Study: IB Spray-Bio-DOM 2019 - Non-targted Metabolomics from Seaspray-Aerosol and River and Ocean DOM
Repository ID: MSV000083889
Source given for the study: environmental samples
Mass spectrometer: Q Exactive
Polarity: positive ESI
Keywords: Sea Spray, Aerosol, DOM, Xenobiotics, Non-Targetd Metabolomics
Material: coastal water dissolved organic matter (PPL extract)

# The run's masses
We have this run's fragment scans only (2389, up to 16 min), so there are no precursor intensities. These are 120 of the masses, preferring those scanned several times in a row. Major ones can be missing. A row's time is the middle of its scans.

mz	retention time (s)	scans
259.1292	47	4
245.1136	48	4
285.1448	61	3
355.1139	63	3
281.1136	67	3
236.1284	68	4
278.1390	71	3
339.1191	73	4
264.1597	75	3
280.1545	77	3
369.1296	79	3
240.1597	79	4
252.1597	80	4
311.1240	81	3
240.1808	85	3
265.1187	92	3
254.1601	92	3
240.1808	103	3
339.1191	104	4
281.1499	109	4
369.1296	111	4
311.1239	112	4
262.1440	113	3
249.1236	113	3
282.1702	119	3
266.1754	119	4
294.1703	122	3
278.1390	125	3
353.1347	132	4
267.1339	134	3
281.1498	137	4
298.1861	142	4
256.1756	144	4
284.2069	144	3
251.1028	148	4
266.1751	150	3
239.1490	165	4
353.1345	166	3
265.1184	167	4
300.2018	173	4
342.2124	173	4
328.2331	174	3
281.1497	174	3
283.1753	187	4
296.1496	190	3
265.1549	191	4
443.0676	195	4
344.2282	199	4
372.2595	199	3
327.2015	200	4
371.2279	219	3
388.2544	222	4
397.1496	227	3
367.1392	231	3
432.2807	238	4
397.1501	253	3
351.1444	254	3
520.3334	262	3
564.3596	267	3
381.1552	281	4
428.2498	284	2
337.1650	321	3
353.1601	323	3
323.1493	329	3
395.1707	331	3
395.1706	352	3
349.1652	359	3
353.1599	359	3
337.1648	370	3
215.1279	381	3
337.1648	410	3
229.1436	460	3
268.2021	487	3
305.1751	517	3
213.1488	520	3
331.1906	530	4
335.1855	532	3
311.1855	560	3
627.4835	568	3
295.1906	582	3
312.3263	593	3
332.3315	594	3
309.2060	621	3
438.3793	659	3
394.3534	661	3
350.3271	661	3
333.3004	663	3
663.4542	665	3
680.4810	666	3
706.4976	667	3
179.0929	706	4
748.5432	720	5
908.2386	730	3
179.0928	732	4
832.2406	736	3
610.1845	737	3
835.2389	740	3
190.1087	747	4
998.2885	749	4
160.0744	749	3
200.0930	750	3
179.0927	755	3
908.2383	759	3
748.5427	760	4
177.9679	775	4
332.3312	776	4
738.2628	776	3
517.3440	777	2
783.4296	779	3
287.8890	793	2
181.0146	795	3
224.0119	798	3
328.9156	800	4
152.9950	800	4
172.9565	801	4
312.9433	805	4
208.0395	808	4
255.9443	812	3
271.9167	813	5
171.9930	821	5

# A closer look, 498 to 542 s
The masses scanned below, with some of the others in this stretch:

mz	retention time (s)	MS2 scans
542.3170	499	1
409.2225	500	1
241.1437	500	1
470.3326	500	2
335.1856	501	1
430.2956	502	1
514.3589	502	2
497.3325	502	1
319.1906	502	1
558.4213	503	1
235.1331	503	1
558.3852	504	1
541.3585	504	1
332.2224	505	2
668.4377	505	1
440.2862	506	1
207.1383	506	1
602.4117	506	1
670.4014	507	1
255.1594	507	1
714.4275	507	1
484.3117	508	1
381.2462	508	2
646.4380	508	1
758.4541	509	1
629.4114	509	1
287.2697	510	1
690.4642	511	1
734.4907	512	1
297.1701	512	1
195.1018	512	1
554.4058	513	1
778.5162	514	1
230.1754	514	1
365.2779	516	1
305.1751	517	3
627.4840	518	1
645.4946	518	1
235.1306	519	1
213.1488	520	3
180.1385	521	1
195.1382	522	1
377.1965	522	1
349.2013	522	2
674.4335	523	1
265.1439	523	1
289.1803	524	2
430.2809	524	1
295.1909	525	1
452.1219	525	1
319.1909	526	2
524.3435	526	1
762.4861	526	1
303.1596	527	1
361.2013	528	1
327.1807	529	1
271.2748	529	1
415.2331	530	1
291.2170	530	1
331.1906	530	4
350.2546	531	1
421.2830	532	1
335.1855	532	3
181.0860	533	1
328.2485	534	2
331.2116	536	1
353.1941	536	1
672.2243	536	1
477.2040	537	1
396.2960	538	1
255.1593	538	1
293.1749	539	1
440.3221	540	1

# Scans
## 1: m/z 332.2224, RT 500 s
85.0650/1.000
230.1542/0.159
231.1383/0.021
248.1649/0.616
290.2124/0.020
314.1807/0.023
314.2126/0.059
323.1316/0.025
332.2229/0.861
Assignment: Composition C20H30NO3+; not identified further. Estimated probability 1.00.
Peak formulas, by exact mass: m/z 332.2229 C20H30NO3+ (precursor) | m/z 314.2126 C20H28NO2+ (loss of H2O) | m/z 248.1649 C15H22NO2+ (loss of C5H8O) | m/z 230.1542 C15H20NO+ | m/z 85.0650 C5H9O+

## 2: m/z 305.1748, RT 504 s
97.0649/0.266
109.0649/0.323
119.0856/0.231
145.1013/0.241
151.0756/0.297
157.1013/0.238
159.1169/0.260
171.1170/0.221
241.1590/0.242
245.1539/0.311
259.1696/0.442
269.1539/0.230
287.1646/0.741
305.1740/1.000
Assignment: Composition C18H25O4+; not identified further. Estimated probability 1.00.
Peak formulas, by exact mass: m/z 305.1740 C18H25O4+ (precursor) | m/z 287.1646 C18H23O3+ (loss of H2O) | m/z 269.1539 C18H21O2+ (loss of 2 H2O) | m/z 259.1696 C17H23O2+ (loss of CH2O2) | m/z 245.1539 C16H21O2+ (loss of C2H4O2) | m/z 241.1590 C17H21O+ (loss of CH2O2 + H2O) | m/z 171.1170 C13H15+ | m/z 159.1169 C12H15+ | m/z 157.1013 C12H13+ | m/z 151.0756 C9H11O2+ | m/z 145.1013 C11H13+ | m/z 119.0856 C9H11+ | m/z 109.0649 C7H9O+ | m/z 97.0649 C6H9O+

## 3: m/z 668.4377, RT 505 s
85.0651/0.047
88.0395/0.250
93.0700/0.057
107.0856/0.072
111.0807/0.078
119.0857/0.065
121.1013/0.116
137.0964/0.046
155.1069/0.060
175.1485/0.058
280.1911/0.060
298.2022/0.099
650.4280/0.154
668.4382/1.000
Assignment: Composition C36H62NO10+; not identified further. Estimated probability 0.99.
Peak formulas, by exact mass: m/z 668.4382 C36H62NO10+ (precursor) | m/z 650.4280 C36H60NO9+ (loss of H2O) | m/z 298.2022 C16H28NO4+ | m/z 280.1911 C16H26NO3+ | m/z 175.1485 C13H19+ | m/z 155.1069 C9H15O2+ | m/z 137.0964 C9H13O+ | m/z 121.1013 C9H13+ | m/z 119.0857 C9H11+ | m/z 111.0807 C7H11O+ | m/z 107.0856 C8H11+ | m/z 93.0700 C7H9+ | m/z 88.0395 C3H6NO2+ | m/z 85.0651 C5H9O+

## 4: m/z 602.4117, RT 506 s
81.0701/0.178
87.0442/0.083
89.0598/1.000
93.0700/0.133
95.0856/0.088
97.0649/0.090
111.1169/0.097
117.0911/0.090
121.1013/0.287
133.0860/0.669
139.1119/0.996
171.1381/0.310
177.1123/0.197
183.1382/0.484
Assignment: Likely formula C28H56O12 ([M+NH4]+, ion C28H60NO12+). Estimated probability 0.99. Likely class: Fatty Acyls.
Peak formulas, by exact mass: m/z 183.1382 C11H19O2+ | m/z 177.1123 C8H17O4+ | m/z 171.1381 C10H19O2+ | m/z 139.1119 C9H15O+ | m/z 133.0860 C6H13O3+ | m/z 121.1013 C9H13+ | m/z 117.0911 C6H13O2+ | m/z 111.1169 C8H15+ | m/z 97.0649 C6H9O+ | m/z 95.0856 C7H11+ | m/z 93.0700 C7H9+ | m/z 89.0598 C4H9O2+ | m/z 87.0442 C4H7O2+ | m/z 81.0701 C6H9+

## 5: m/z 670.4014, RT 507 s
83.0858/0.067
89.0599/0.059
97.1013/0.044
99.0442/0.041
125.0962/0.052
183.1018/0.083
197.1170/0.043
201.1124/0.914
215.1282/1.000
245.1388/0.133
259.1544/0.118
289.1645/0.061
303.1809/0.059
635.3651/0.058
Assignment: Likely formula C31H56O14 ([M+NH4]+, ion C31H60NO14+). Estimated probability 0.93. Likely class: Carboxylic acids and derivatives.
Peak formulas, by exact mass: m/z 635.3651 C31H55O13+ (loss of H2O + NH3) | m/z 303.1809 C15H27O6+ | m/z 289.1645 C14H25O6+ | m/z 259.1544 C13H23O5+ | m/z 245.1388 C12H21O5+ | m/z 215.1282 C11H19O4+ | m/z 201.1124 C10H17O4+ | m/z 197.1170 C11H17O3+ | m/z 183.1018 C10H15O3+ | m/z 125.0962 C8H13O+ | m/z 99.0442 C5H7O2+ | m/z 97.1013 C7H13+ | m/z 89.0599 C4H9O2+ | m/z 83.0858 C6H11+
Chance of each structure for C31H56O14 [M+NH4]+: O=C(O)CCCCCCCC(=O)OCCOCCOCCOCCOCCOCCOCCOC(=O)CCCCCCC(=O)O (in silico): 19% | other: 81%

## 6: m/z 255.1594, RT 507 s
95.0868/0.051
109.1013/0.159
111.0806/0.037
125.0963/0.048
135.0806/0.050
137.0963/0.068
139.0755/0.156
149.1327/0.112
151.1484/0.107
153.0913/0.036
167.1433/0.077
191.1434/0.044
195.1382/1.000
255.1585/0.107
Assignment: Composition C14H23O4+; not identified further. Estimated probability 0.99.
Peak formulas, by exact mass: m/z 255.1585 C14H23O4+ (precursor) | m/z 195.1382 C12H19O2+ (loss of C2H4O2) | m/z 191.1434 C13H19O+ (loss of CH2O2 + H2O) | m/z 167.1433 C11H19O+ (loss of C3H4O3) | m/z 151.1484 C11H19+ | m/z 149.1327 C11H17+ | m/z 139.0755 C8H11O2+ | m/z 137.0963 C9H13O+ | m/z 135.0806 C9H11O+ | m/z 125.0963 C8H13O+ | m/z 109.1013 C8H13+

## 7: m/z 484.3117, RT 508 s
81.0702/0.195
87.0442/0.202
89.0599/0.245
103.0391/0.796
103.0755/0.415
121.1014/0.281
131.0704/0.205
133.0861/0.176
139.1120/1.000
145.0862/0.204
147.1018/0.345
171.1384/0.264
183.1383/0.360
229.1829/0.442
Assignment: Composition C22H46NO10+; not identified further. Estimated probability 1.00.
Peak formulas, by exact mass: m/z 229.1829 C16H23N+• | m/z 183.1383 C11H19O2+ | m/z 171.1384 C10H19O2+ | m/z 147.1018 C7H15O3+ | m/z 145.0862 C7H13O3+ | m/z 139.1120 C9H15O+ | m/z 133.0861 C6H13O3+ | m/z 131.0704 C6H11O3+ | m/z 121.1014 C9H13+ | m/z 103.0755 C5H11O2+ | m/z 103.0391 C4H7O3+ | m/z 89.0599 C4H9O2+ | m/z 87.0442 C4H7O2+ | m/z 81.0702 C6H9+

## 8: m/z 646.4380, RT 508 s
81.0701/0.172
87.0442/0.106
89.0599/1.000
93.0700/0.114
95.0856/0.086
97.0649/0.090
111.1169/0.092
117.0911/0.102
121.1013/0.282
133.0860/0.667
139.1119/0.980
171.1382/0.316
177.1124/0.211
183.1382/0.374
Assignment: Likely formula C30H60O13 ([M+NH4]+, ion C30H64NO13+). Estimated probability 1.00. Likely class: Fatty Acyls.
Peak formulas, by exact mass: m/z 183.1382 C11H19O2+ | m/z 177.1124 C8H17O4+ | m/z 171.1382 C10H19O2+ | m/z 139.1119 C9H15O+ | m/z 133.0860 C6H13O3+ | m/z 121.1013 C9H13+ | m/z 117.0911 C6H13O2+ | m/z 111.1169 C8H15+ | m/z 97.0649 C6H9O+ | m/z 95.0856 C7H11+ | m/z 93.0700 C7H9+ | m/z 89.0599 C4H9O2+ | m/z 87.0442 C4H7O2+ | m/z 81.0701 C6H9+

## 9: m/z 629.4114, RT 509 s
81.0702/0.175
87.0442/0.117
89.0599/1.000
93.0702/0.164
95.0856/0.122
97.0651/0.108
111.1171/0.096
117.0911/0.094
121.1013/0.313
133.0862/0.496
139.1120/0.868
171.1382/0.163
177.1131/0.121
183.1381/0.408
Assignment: Comes out with scan 8, and together they fit one molecule, C30H60O13, as [M+NH4]+ there and [M+H]+ here. So this ion is probably C30H61O13+.
Peak formulas, by exact mass: m/z 183.1381 C11H19O2+ | m/z 177.1131 C8H17O4+ | m/z 171.1382 C10H19O2+ | m/z 139.1120 C9H15O+ | m/z 133.0862 C6H13O3+ | m/z 121.1013 C9H13+ | m/z 117.0911 C6H13O2+ | m/z 111.1171 C8H15+ | m/z 97.0651 C6H9O+ | m/z 95.0856 C7H11+ | m/z 93.0702 C7H9+ | m/z 89.0599 C4H9O2+ | m/z 87.0442 C4H7O2+ | m/z 81.0702 C6H9+
Chance of each structure for C30H60O13 [M+H]+: COC(=O)CCCCCCCCOCCOCCOCCOCCOCCOCCOCCOCCOCCOCCO (in silico): 13% | other: 87%

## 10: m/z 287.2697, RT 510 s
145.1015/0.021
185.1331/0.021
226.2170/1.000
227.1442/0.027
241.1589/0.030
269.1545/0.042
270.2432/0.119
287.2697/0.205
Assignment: Likely formula C16H34N2O2 ([M+H]+, ion C16H35N2O2+). Estimated probability 0.96.
Peak formulas, by exact mass: m/z 287.2697 C16H35N2O2+ (precursor) | m/z 270.2432 C16H32NO2+ (loss of NH3) | m/z 226.2170 C14H28NO+ (loss of C2H7NO)
Chance of each structure for C16H34N2O2 [M+H]+: N-[2-(2-hydroxyethylamino)ethyl]dodecanamide, CCCCCCCCCCCC(=O)NCCNCCO: 46% | other: 54%

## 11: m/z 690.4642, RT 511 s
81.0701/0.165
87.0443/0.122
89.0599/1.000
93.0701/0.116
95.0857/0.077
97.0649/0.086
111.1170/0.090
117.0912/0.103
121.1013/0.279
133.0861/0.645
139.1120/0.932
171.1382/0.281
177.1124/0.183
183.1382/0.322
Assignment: Likely formula C32H64O14 ([M+NH4]+, ion C32H68NO14+). Estimated probability 1.00. Likely class: Fatty Acyls.
Peak formulas, by exact mass: m/z 183.1382 C11H19O2+ | m/z 177.1124 C8H17O4+ | m/z 171.1382 C10H19O2+ | m/z 139.1120 C9H15O+ | m/z 133.0861 C6H13O3+ | m/z 121.1013 C9H13+ | m/z 117.0912 C6H13O2+ | m/z 111.1170 C8H15+ | m/z 97.0649 C6H9O+ | m/z 95.0857 C7H11+ | m/z 93.0701 C7H9+ | m/z 89.0599 C4H9O2+ | m/z 87.0443 C4H7O2+ | m/z 81.0701 C6H9+

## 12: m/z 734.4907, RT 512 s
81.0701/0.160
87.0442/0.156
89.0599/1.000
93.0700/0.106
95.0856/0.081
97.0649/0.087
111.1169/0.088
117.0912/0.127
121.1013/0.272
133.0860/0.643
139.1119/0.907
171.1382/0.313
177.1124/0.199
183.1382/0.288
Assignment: Likely formula C34H68O15 ([M+NH4]+, ion C34H72NO15+). Estimated probability 0.99. Likely class: Fatty Acyls.
Peak formulas, by exact mass: m/z 183.1382 C11H19O2+ | m/z 177.1124 C8H17O4+ | m/z 171.1382 C10H19O2+ | m/z 139.1119 C9H15O+ | m/z 133.0860 C6H13O3+ | m/z 121.1013 C9H13+ | m/z 117.0912 C6H13O2+ | m/z 111.1169 C8H15+ | m/z 97.0649 C6H9O+ | m/z 95.0856 C7H11+ | m/z 93.0700 C7H9+ | m/z 89.0599 C4H9O2+ | m/z 87.0442 C4H7O2+ | m/z 81.0701 C6H9+

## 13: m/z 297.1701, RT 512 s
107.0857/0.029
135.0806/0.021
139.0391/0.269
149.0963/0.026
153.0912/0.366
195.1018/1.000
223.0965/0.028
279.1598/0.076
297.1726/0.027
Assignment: Composition C16H25O5+; not identified further. Estimated probability 1.00.
Peak formulas, by exact mass: m/z 297.1726 C16H25O5+ (precursor) | m/z 279.1598 C16H23O4+ (loss of H2O) | m/z 195.1018 C11H15O3+ | m/z 153.0912 C9H13O2+ | m/z 139.0391 C7H7O3+

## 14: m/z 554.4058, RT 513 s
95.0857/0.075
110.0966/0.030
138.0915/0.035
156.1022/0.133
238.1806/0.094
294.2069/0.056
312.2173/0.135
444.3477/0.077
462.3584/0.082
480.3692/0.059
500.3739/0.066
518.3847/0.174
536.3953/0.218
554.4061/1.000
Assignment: Likely formula C31H55NO7 ([M+H]+, ion C31H56NO7+). Estimated probability 0.89.
Peak formulas, by exact mass: m/z 554.4061 C31H56NO7+ (precursor) | m/z 536.3953 C31H54NO6+ (loss of H2O) | m/z 518.3847 C31H52NO5+ (loss of 2 H2O) | m/z 500.3739 C31H50NO4+ (loss of 3 H2O) | m/z 480.3692 C28H50NO5+ (loss of C3H6O2) | m/z 462.3584 C28H48NO4+ (loss of C3H8O3) | m/z 444.3477 C28H46NO3+ | m/z 312.2173 C17H30NO4+ | m/z 294.2069 C17H28NO3+ | m/z 238.1806 C14H24NO2+ | m/z 156.1022 C8H14NO2+ | m/z 138.0915 C8H12NO+ | m/z 110.0966 C7H12N+ | m/z 95.0857 C7H11+

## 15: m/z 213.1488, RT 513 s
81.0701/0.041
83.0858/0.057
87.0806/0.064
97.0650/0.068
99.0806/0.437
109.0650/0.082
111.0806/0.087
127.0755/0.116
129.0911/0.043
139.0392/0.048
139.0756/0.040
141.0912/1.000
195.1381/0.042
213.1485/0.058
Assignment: Composition C12H21O3+; not identified further. Estimated probability 1.00.
Peak formulas, by exact mass: m/z 213.1485 C12H21O3+ (precursor) | m/z 195.1381 C12H19O2+ (loss of H2O) | m/z 141.0912 C8H13O2+ (loss of C4H8O) | m/z 139.0756 C8H11O2+ (loss of C4H10O) | m/z 129.0911 C7H13O2+ (loss of C5H8O) | m/z 127.0755 C7H11O2+ (loss of C5H10O) | m/z 111.0806 C7H11O+ | m/z 109.0650 C7H9O+ | m/z 99.0806 C6H11O+ | m/z 97.0650 C6H9O+ | m/z 87.0806 C5H11O+ | m/z 83.0858 C6H11+ | m/z 81.0701 C6H9+

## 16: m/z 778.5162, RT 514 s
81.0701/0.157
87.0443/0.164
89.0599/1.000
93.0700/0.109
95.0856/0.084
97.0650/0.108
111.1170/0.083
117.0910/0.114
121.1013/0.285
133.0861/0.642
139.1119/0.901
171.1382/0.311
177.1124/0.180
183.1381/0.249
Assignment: Likely formula C36H72O16 ([M+NH4]+, ion C36H76NO16+). Estimated probability 0.97.
Peak formulas, by exact mass: m/z 183.1381 C11H19O2+ | m/z 177.1124 C8H17O4+ | m/z 171.1382 C10H19O2+ | m/z 139.1119 C9H15O+ | m/z 133.0861 C6H13O3+ | m/z 121.1013 C9H13+ | m/z 117.0910 C6H13O2+ | m/z 111.1170 C8H15+ | m/z 97.0650 C6H9O+ | m/z 95.0856 C7H11+ | m/z 93.0700 C7H9+ | m/z 89.0599 C4H9O2+ | m/z 87.0443 C4H7O2+ | m/z 81.0701 C6H9+

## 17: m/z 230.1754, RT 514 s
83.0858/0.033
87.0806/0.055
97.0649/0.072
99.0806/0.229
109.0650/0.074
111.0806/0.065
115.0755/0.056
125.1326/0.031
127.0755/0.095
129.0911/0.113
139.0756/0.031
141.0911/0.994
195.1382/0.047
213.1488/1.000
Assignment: Likely formula C12H20O3 ([M+NH4]+, ion C12H24NO3+). Estimated probability 0.94.
Peak formulas, by exact mass: m/z 213.1488 C12H21O3+ (loss of NH3) | m/z 195.1382 C12H19O2+ (loss of H2O + NH3) | m/z 141.0911 C8H13O2+ (loss of C4H11NO) | m/z 129.0911 C7H13O2+ | m/z 127.0755 C7H11O2+ | m/z 115.0755 C6H11O2+ | m/z 111.0806 C7H11O+ | m/z 109.0650 C7H9O+ | m/z 99.0806 C6H11O+ | m/z 97.0649 C6H9O+ | m/z 87.0806 C5H11O+

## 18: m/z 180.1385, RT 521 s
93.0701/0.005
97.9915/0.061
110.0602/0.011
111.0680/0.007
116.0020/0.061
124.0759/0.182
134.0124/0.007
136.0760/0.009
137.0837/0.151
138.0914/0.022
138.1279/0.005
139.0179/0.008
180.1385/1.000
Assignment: Composition C11H18NO+; not identified further. Estimated probability 1.00.
Peak formulas, by exact mass: m/z 180.1385 C11H18NO+ (precursor) | m/z 138.0914 C8H12NO+ (loss of C3H6) | m/z 137.0837 C8H11NO+• | m/z 136.0760 C8H10NO+ (loss of C3H8) | m/z 124.0759 C7H10NO+ (loss of C4H8) | m/z 110.0602 C6H8NO+ (loss of C5H10)

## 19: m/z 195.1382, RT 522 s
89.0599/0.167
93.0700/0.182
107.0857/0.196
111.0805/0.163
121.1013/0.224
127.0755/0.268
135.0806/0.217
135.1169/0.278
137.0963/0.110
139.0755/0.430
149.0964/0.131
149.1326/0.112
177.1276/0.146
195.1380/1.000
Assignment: Composition C12H19O2+; not identified further. Estimated probability 1.00.
Peak formulas, by exact mass: m/z 195.1380 C12H19O2+ (precursor) | m/z 177.1276 C12H17O+ (loss of H2O) | m/z 149.1326 C11H17+ (loss of CH2O2) | m/z 149.0964 C10H13O+ (loss of C2H6O) | m/z 139.0755 C8H11O2+ (loss of C4H8) | m/z 137.0963 C9H13O+ (loss of C3H6O) | m/z 135.1169 C10H15+ (loss of C2H4O2) | m/z 135.0806 C9H11O+ (loss of C3H8O) | m/z 127.0755 C7H11O2+ (loss of C5H8) | m/z 121.1013 C9H13+ (loss of C3H6O2) | m/z 111.0805 C7H11O+ (loss of C5H8O) | m/z 107.0857 C8H11+ (loss of C4H8O2) | m/z 93.0700 C7H9+

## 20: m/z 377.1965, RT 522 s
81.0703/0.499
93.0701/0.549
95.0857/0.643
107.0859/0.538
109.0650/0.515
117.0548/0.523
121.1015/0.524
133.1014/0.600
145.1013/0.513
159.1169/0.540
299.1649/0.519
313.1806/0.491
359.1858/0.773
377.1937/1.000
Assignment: Composition C21H29O6+; not identified further. Estimated probability 1.00.
Peak formulas, by exact mass: m/z 377.1937 C21H29O6+ (precursor) | m/z 359.1858 C21H27O5+ (loss of H2O) | m/z 313.1806 C20H25O3+ (loss of CH2O2 + H2O) | m/z 299.1649 C19H23O3+ (loss of C2H6O3) | m/z 159.1169 C12H15+ | m/z 145.1013 C11H13+ | m/z 133.1014 C10H13+ | m/z 121.1015 C9H13+ | m/z 117.0548 C5H9O3+ | m/z 109.0650 C7H9O+ | m/z 107.0859 C8H11+ | m/z 95.0857 C7H11+ | m/z 93.0701 C7H9+ | m/z 81.0703 C6H9+

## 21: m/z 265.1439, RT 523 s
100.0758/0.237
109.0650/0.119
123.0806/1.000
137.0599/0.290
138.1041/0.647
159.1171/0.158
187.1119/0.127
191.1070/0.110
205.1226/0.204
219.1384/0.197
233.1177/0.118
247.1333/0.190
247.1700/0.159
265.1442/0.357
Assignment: Composition C15H21O4+; not identified further. Estimated probability 1.00.
Peak formulas, by exact mass: m/z 265.1442 C15H21O4+ (precursor) | m/z 247.1333 C15H19O3+ (loss of H2O) | m/z 233.1177 C14H17O3+ (loss of CH4O) | m/z 219.1384 C14H19O2+ (loss of CH2O2) | m/z 205.1226 C13H17O2+ (loss of C2H4O2) | m/z 191.1070 C12H15O2+ (loss of C3H6O2) | m/z 187.1119 C13H15O+ (loss of C2H6O3) | m/z 159.1171 C12H15+ | m/z 137.0599 C8H9O2+ | m/z 123.0806 C8H11O+ | m/z 109.0650 C7H9O+

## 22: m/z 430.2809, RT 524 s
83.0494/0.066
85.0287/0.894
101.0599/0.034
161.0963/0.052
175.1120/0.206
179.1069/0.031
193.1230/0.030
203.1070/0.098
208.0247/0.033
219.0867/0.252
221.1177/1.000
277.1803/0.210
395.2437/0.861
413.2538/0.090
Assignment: Composition C22H40NO7+; not identified further. Estimated probability 0.91.
Peak formulas, by exact mass: m/z 413.2538 C22H37O7+ (loss of NH3) | m/z 395.2437 C22H35O6+ (loss of H2O + NH3) | m/z 221.1177 C13H17O3+ | m/z 219.0867 C9H15O6+ | m/z 203.1070 C13H15O2+ | m/z 175.1120 C12H15O+ | m/z 161.0963 C11H13O+ | m/z 85.0287 C4H5O2+ | m/z 83.0494 C5H7O+

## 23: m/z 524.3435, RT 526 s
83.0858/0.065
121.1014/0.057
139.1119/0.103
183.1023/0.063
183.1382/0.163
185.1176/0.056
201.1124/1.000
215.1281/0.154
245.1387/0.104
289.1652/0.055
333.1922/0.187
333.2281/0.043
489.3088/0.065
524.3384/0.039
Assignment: Likely formula C25H46O10 ([M+NH4]+, ion C25H50NO10+). Estimated probability 0.99.
Peak formulas, by exact mass: m/z 524.3384 C25H50NO10+ (precursor) | m/z 333.2281 C17H33O6+ | m/z 333.1922 C16H29O7+ | m/z 289.1652 C14H25O6+ | m/z 245.1387 C12H21O5+ | m/z 215.1281 C11H19O4+ | m/z 201.1124 C10H17O4+ | m/z 185.1176 C10H17O3+ | m/z 183.1382 C11H19O2+ | m/z 183.1023 C10H15O3+ | m/z 139.1119 C9H15O+ | m/z 121.1014 C9H13+ | m/z 83.0858 C6H11+

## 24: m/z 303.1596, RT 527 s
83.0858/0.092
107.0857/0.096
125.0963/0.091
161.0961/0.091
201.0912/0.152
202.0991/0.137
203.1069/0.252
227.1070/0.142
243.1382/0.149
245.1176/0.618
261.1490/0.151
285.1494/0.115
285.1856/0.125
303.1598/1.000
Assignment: Composition C18H23O4+; not identified further. Estimated probability 1.00.
Peak formulas, by exact mass: m/z 303.1598 C18H23O4+ (precursor) | m/z 285.1494 C18H21O3+ (loss of H2O) | m/z 261.1490 C16H21O3+ (loss of C2H2O) | m/z 245.1176 C15H17O3+ (loss of C3H6O) | m/z 243.1382 C16H19O2+ (loss of C2H4O2) | m/z 227.1070 C15H15O2+ (loss of C3H8O2) | m/z 203.1069 C13H15O2+ | m/z 202.0991 C13H14O2+• | m/z 201.0912 C13H13O2+ | m/z 161.0961 C11H13O+ | m/z 125.0963 C8H13O+ | m/z 107.0857 C8H11+ | m/z 83.0858 C6H11+

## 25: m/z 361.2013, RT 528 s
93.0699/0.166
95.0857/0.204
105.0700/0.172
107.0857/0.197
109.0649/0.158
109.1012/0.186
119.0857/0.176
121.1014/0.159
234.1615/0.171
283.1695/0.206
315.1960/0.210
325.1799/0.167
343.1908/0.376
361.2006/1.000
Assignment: Composition C21H29O5+; not identified further. Estimated probability 1.00.
Peak formulas, by exact mass: m/z 361.2006 C21H29O5+ (precursor) | m/z 343.1908 C21H27O4+ (loss of H2O) | m/z 325.1799 C21H25O3+ (loss of 2 H2O) | m/z 315.1960 C20H27O3+ (loss of CH2O2) | m/z 283.1695 C19H23O2+ (loss of C2H6O3) | m/z 234.1615 C15H22O2+• | m/z 121.1014 C9H13+ | m/z 119.0857 C9H11+ | m/z 109.1012 C8H13+ | m/z 109.0649 C7H9O+ | m/z 107.0857 C8H11+ | m/z 105.0700 C8H9+ | m/z 95.0857 C7H11+ | m/z 93.0699 C7H9+

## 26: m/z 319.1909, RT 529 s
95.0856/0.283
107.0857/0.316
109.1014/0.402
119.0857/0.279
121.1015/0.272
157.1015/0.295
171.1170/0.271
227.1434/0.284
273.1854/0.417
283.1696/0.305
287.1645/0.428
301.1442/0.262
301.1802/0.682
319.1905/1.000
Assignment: Composition C19H27O4+; not identified further. Estimated probability 1.00.
Peak formulas, by exact mass: m/z 319.1905 C19H27O4+ (precursor) | m/z 301.1802 C19H25O3+ (loss of H2O) | m/z 287.1645 C18H23O3+ (loss of CH4O) | m/z 283.1696 C19H23O2+ (loss of 2 H2O) | m/z 273.1854 C18H25O2+ (loss of CH2O2) | m/z 227.1434 C16H19O+ (loss of C3H8O3) | m/z 171.1170 C13H15+ | m/z 157.1015 C12H13+ | m/z 121.1015 C9H13+ | m/z 119.0857 C9H11+ | m/z 109.1014 C8H13+ | m/z 107.0857 C8H11+ | m/z 95.0856 C7H11+

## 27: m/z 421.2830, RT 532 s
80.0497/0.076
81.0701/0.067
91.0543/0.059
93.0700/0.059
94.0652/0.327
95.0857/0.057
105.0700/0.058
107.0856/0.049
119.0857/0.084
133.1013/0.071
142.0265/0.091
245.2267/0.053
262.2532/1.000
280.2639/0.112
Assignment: Likely formula C20H41N2O5P ([M+H]+, ion C20H42N2O5P+). Estimated probability 0.97. Likely class: Organic phosphoric acids and derivatives.
Peak formulas, by exact mass: m/z 280.2639 C18H34NO+ | m/z 262.2532 C18H32N+ | m/z 245.2267 C18H29+ | m/z 142.0265 C2H9NO4P+ | m/z 133.1013 C10H13+ | m/z 119.0857 C9H11+ | m/z 107.0856 C8H11+ | m/z 105.0700 C8H9+ | m/z 95.0857 C7H11+ | m/z 94.0652 C6H8N+ | m/z 93.0700 C7H9+ | m/z 91.0543 C7H7+ | m/z 81.0701 C6H9+ | m/z 80.0497 C5H6N+
Chance of each structure for C20H41N2O5P [M+H]+: CCCCCCCCCC=CCCC=CC(O)C(N)COP(=O)(O)OCCN (in silico): 16% | other: 84%

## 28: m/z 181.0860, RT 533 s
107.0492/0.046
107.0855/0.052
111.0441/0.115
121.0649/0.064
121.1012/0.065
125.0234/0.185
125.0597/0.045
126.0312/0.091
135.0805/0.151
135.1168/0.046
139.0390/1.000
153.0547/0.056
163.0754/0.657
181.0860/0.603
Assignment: Likely formula C10H12O3 ([M+H]+, ion C10H13O3+). Estimated probability 0.88.
Peak formulas, by exact mass: m/z 181.0860 C10H13O3+ (precursor) | m/z 163.0754 C10H11O2+ (loss of H2O) | m/z 153.0547 C8H9O3+ (loss of C2H4) | m/z 139.0390 C7H7O3+ (loss of C3H6) | m/z 135.0805 C9H11O+ (loss of CH2O2) | m/z 125.0597 C7H9O2+ (loss of C3H4O) | m/z 125.0234 C6H5O3+ (loss of C4H8) | m/z 121.0649 C8H9O+ (loss of C2H4O2) | m/z 111.0441 C6H7O2+ (loss of C4H6O) | m/z 107.0855 C8H11+ (loss of C2H2O3) | m/z 107.0492 C7H7O+ (loss of C3H6O2)

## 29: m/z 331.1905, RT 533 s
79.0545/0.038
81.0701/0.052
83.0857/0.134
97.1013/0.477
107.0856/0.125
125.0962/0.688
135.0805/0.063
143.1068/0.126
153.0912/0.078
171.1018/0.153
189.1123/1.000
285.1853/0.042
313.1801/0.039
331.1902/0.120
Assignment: Composition C20H27O4+; not identified further. Estimated probability 1.00.
Peak formulas, by exact mass: m/z 331.1902 C20H27O4+ (precursor) | m/z 285.1853 C19H25O2+ (loss of CH2O2) | m/z 189.1123 C9H17O4+ | m/z 171.1018 C9H15O3+ | m/z 153.0912 C9H13O2+ | m/z 143.1068 C8H15O2+ | m/z 135.0805 C9H11O+ | m/z 125.0962 C8H13O+ | m/z 107.0856 C8H11+ | m/z 97.1013 C7H13+ | m/z 83.0857 C6H11+ | m/z 81.0701 C6H9+

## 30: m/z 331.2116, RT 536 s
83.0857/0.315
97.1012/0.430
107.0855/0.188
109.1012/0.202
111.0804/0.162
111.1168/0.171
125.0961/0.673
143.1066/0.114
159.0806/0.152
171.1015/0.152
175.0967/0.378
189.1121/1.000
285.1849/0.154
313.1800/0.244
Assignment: Likely formula C17H30O6 ([M+H]+, ion C17H31O6+). Estimated probability 0.98.
Peak formulas, by exact mass: m/z 189.1121 C9H17O4+ | m/z 175.0967 C8H15O4+ | m/z 171.1015 C9H15O3+ | m/z 159.0806 C11H11O+ | m/z 143.1066 C8H15O2+ | m/z 125.0961 C8H13O+ | m/z 111.1168 C8H15+ | m/z 111.0804 C7H11O+ | m/z 109.1012 C8H13+ | m/z 107.0855 C8H11+ | m/z 97.1012 C7H13+ | m/z 83.0857 C6H11+

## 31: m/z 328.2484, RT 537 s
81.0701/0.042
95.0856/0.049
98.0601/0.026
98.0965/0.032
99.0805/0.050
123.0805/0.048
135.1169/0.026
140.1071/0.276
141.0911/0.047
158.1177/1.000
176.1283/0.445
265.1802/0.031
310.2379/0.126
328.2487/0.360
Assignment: [M+H]+ of C18H33NO4; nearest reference CC(C)CC1NC(=O)CCCCCCCC(C)OC(=O)CC1O, or a close isomer.
Peak formulas, by exact mass: m/z 328.2487 C18H34NO4+ (precursor) | m/z 310.2379 C18H32NO3+ (loss of H2O) | m/z 176.1283 C8H18NO3+ | m/z 158.1177 C8H16NO2+ | m/z 140.1071 C8H14NO+ | m/z 135.1169 C10H15+ | m/z 123.0805 C8H11O+

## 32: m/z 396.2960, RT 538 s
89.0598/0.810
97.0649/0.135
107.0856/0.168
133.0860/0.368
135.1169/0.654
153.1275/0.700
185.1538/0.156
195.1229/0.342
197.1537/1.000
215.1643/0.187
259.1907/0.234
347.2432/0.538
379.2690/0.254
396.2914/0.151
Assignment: Likely formula C19H38O7 ([M+NH4]+, ion C19H42NO7+). Estimated probability 1.00. Likely class: Fatty Acyls.
Peak formulas, by exact mass: m/z 396.2914 C19H42NO7+ (precursor) | m/z 379.2690 C19H39O7+ (loss of NH3) | m/z 347.2432 C18H35O6+ | m/z 215.1643 C12H23O3+ | m/z 197.1537 C12H21O2+ | m/z 195.1229 C8H19O5+ | m/z 185.1538 C11H21O2+ | m/z 153.1275 C10H17O+ | m/z 135.1169 C10H15+ | m/z 133.0860 C6H13O3+ | m/z 107.0856 C8H11+ | m/z 97.0649 C6H9O+ | m/z 89.0598 C4H9O2+
Chance of each structure for C19H38O7 [M+NH4]+: COC(=O)CCCCCCCCCOCCOCCOCCOCCO (in silico): 10% | other: 90%

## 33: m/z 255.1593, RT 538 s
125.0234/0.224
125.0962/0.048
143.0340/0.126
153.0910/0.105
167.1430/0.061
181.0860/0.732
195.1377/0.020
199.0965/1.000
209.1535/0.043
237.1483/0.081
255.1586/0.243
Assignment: Composition C14H23O4+; not identified further. Estimated probability 0.99.
Peak formulas, by exact mass: m/z 255.1586 C14H23O4+ (precursor) | m/z 237.1483 C14H21O3+ (loss of H2O) | m/z 209.1535 C13H21O2+ (loss of CH2O2) | m/z 199.0965 C10H15O4+ (loss of C4H8) | m/z 181.0860 C10H13O3+ (loss of C4H10O) | m/z 167.1430 C11H19O+ (loss of C3H4O3) | m/z 153.0910 C9H13O2+ | m/z 143.0340 C6H7O4+ | m/z 125.0962 C8H13O+ | m/z 125.0234 C6H5O3+

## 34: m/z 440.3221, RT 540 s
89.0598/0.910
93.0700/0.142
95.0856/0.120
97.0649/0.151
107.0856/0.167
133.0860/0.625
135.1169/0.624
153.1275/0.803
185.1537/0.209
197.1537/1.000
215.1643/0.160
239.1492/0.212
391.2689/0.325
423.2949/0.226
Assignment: Likely formula C21H42O8 ([M+NH4]+, ion C21H46NO8+). Estimated probability 1.00.
Peak formulas, by exact mass: m/z 423.2949 C21H43O8+ (loss of NH3) | m/z 391.2689 C20H39O7+ | m/z 239.1492 C10H23O6+ | m/z 215.1643 C12H23O3+ | m/z 197.1537 C12H21O2+ | m/z 185.1537 C11H21O2+ | m/z 153.1275 C10H17O+ | m/z 135.1169 C10H15+ | m/z 133.0860 C6H13O3+ | m/z 107.0856 C8H11+ | m/z 97.0649 C6H9O+ | m/z 95.0856 C7H11+ | m/z 93.0700 C7H9+ | m/z 89.0598 C4H9O2+

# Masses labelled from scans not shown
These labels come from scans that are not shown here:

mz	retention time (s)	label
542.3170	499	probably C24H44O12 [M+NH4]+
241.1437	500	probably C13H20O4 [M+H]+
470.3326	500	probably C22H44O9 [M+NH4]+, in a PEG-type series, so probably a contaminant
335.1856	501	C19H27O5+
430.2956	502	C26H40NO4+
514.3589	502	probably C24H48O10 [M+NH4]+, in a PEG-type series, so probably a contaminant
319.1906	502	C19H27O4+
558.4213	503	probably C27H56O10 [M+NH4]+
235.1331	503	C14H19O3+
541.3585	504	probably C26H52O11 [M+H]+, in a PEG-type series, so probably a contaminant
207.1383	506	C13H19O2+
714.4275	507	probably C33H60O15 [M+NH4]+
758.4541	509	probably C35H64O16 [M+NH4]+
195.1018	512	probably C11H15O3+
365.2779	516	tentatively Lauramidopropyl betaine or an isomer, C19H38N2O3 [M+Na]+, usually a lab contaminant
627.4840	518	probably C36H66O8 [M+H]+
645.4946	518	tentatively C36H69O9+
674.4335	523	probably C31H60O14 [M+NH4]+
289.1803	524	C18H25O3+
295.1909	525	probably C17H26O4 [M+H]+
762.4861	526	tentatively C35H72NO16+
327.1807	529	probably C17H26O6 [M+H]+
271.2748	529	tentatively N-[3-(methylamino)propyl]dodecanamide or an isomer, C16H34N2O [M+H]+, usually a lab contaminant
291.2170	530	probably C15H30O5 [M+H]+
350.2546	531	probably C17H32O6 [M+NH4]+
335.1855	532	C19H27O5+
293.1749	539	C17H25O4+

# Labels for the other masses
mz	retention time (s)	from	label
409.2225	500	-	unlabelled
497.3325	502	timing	probably [M+H]+ of the molecule that gives 514.3589 (C24H48O10), in a PEG-type series, so probably a contaminant
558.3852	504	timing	probably [M+NH4]+ of the molecule that gives 541.3585 (C26H52O11), in a PEG-type series, so probably a contaminant
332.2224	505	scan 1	C20H30NO3+
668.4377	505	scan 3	C36H62NO10+
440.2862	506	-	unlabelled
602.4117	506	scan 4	probably C28H56O12 [M+NH4]+, in a PEG-type series, so probably a contaminant
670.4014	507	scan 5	probably C31H56O14 [M+NH4]+
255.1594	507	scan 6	C14H23O4+
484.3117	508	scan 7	C22H46NO10+
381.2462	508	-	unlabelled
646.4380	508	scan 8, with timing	probably [M+NH4]+ of the molecule that gives 629.4114 (C30H60O13)
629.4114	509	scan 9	probably C30H60O13 [M+H]+
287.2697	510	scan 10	probably C16H34N2O2 [M+H]+
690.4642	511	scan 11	probably C32H64O14 [M+NH4]+, in a PEG-type series, so probably a contaminant
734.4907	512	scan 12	probably C34H68O15 [M+NH4]+, in a PEG-type series, so probably a contaminant
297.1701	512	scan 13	C16H25O5+
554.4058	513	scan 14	probably C31H55NO7 [M+H]+
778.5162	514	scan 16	probably C36H72O16 [M+NH4]+, in a PEG-type series, so probably a contaminant
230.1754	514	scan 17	probably C12H20O3 [M+NH4]+
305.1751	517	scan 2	C18H25O4+
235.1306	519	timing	probably [M+Na]+ of the molecule that gives 230.1754 (C12H20O3)
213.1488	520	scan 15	C12H21O3+
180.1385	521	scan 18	C11H18NO+
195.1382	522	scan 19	C12H19O2+
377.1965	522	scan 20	C21H29O6+
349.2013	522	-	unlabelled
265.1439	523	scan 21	C15H21O4+
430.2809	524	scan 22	C22H40NO7+
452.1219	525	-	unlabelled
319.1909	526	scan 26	C19H27O4+
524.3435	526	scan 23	probably C25H46O10 [M+NH4]+
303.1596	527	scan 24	C18H23O4+
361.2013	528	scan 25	C21H29O5+
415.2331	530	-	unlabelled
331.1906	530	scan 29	C20H27O4+
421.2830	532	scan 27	probably C20H41N2O5P [M+H]+
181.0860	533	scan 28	probably C10H12O3 [M+H]+
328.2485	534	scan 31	tentatively CC(C)CC1NC(=O)CCCCCCCC(C)OC(=O)CC1O or an isomer, C18H33NO4 [M+H]+
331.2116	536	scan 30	probably C17H30O6 [M+H]+
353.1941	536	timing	probably [M+Na]+ of the molecule that gives 331.2116 (C17H30O6)
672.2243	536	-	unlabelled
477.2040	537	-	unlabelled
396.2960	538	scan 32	probably C19H38O7 [M+NH4]+
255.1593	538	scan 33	C14H23O4+
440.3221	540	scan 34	probably C21H42O8 [M+NH4]+

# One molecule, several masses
- At 502 s, 2 masses probably come from one molecule, C24H48O10, in a PEG-type series, so probably a contaminant: 514.3589 [M+NH4]+ and 497.3325 [M+H]+.
- At 504 s, 2 masses probably come from one molecule, C26H52O11, in a PEG-type series, so probably a contaminant: 541.3585 [M+H]+ and 558.3852 [M+NH4]+.
- At 509 s, 2 masses probably come from one molecule, C30H60O13: 629.4114 [M+H]+ and 646.4380 [M+NH4]+.
- At 514 s, 2 masses probably come from one molecule, C12H20O3: 230.1754 [M+NH4]+ and 235.1306 [M+Na]+.
- At 536 s, 2 masses probably come from one molecule, C17H30O6: 331.2116 [M+H]+ and 353.1941 [M+Na]+.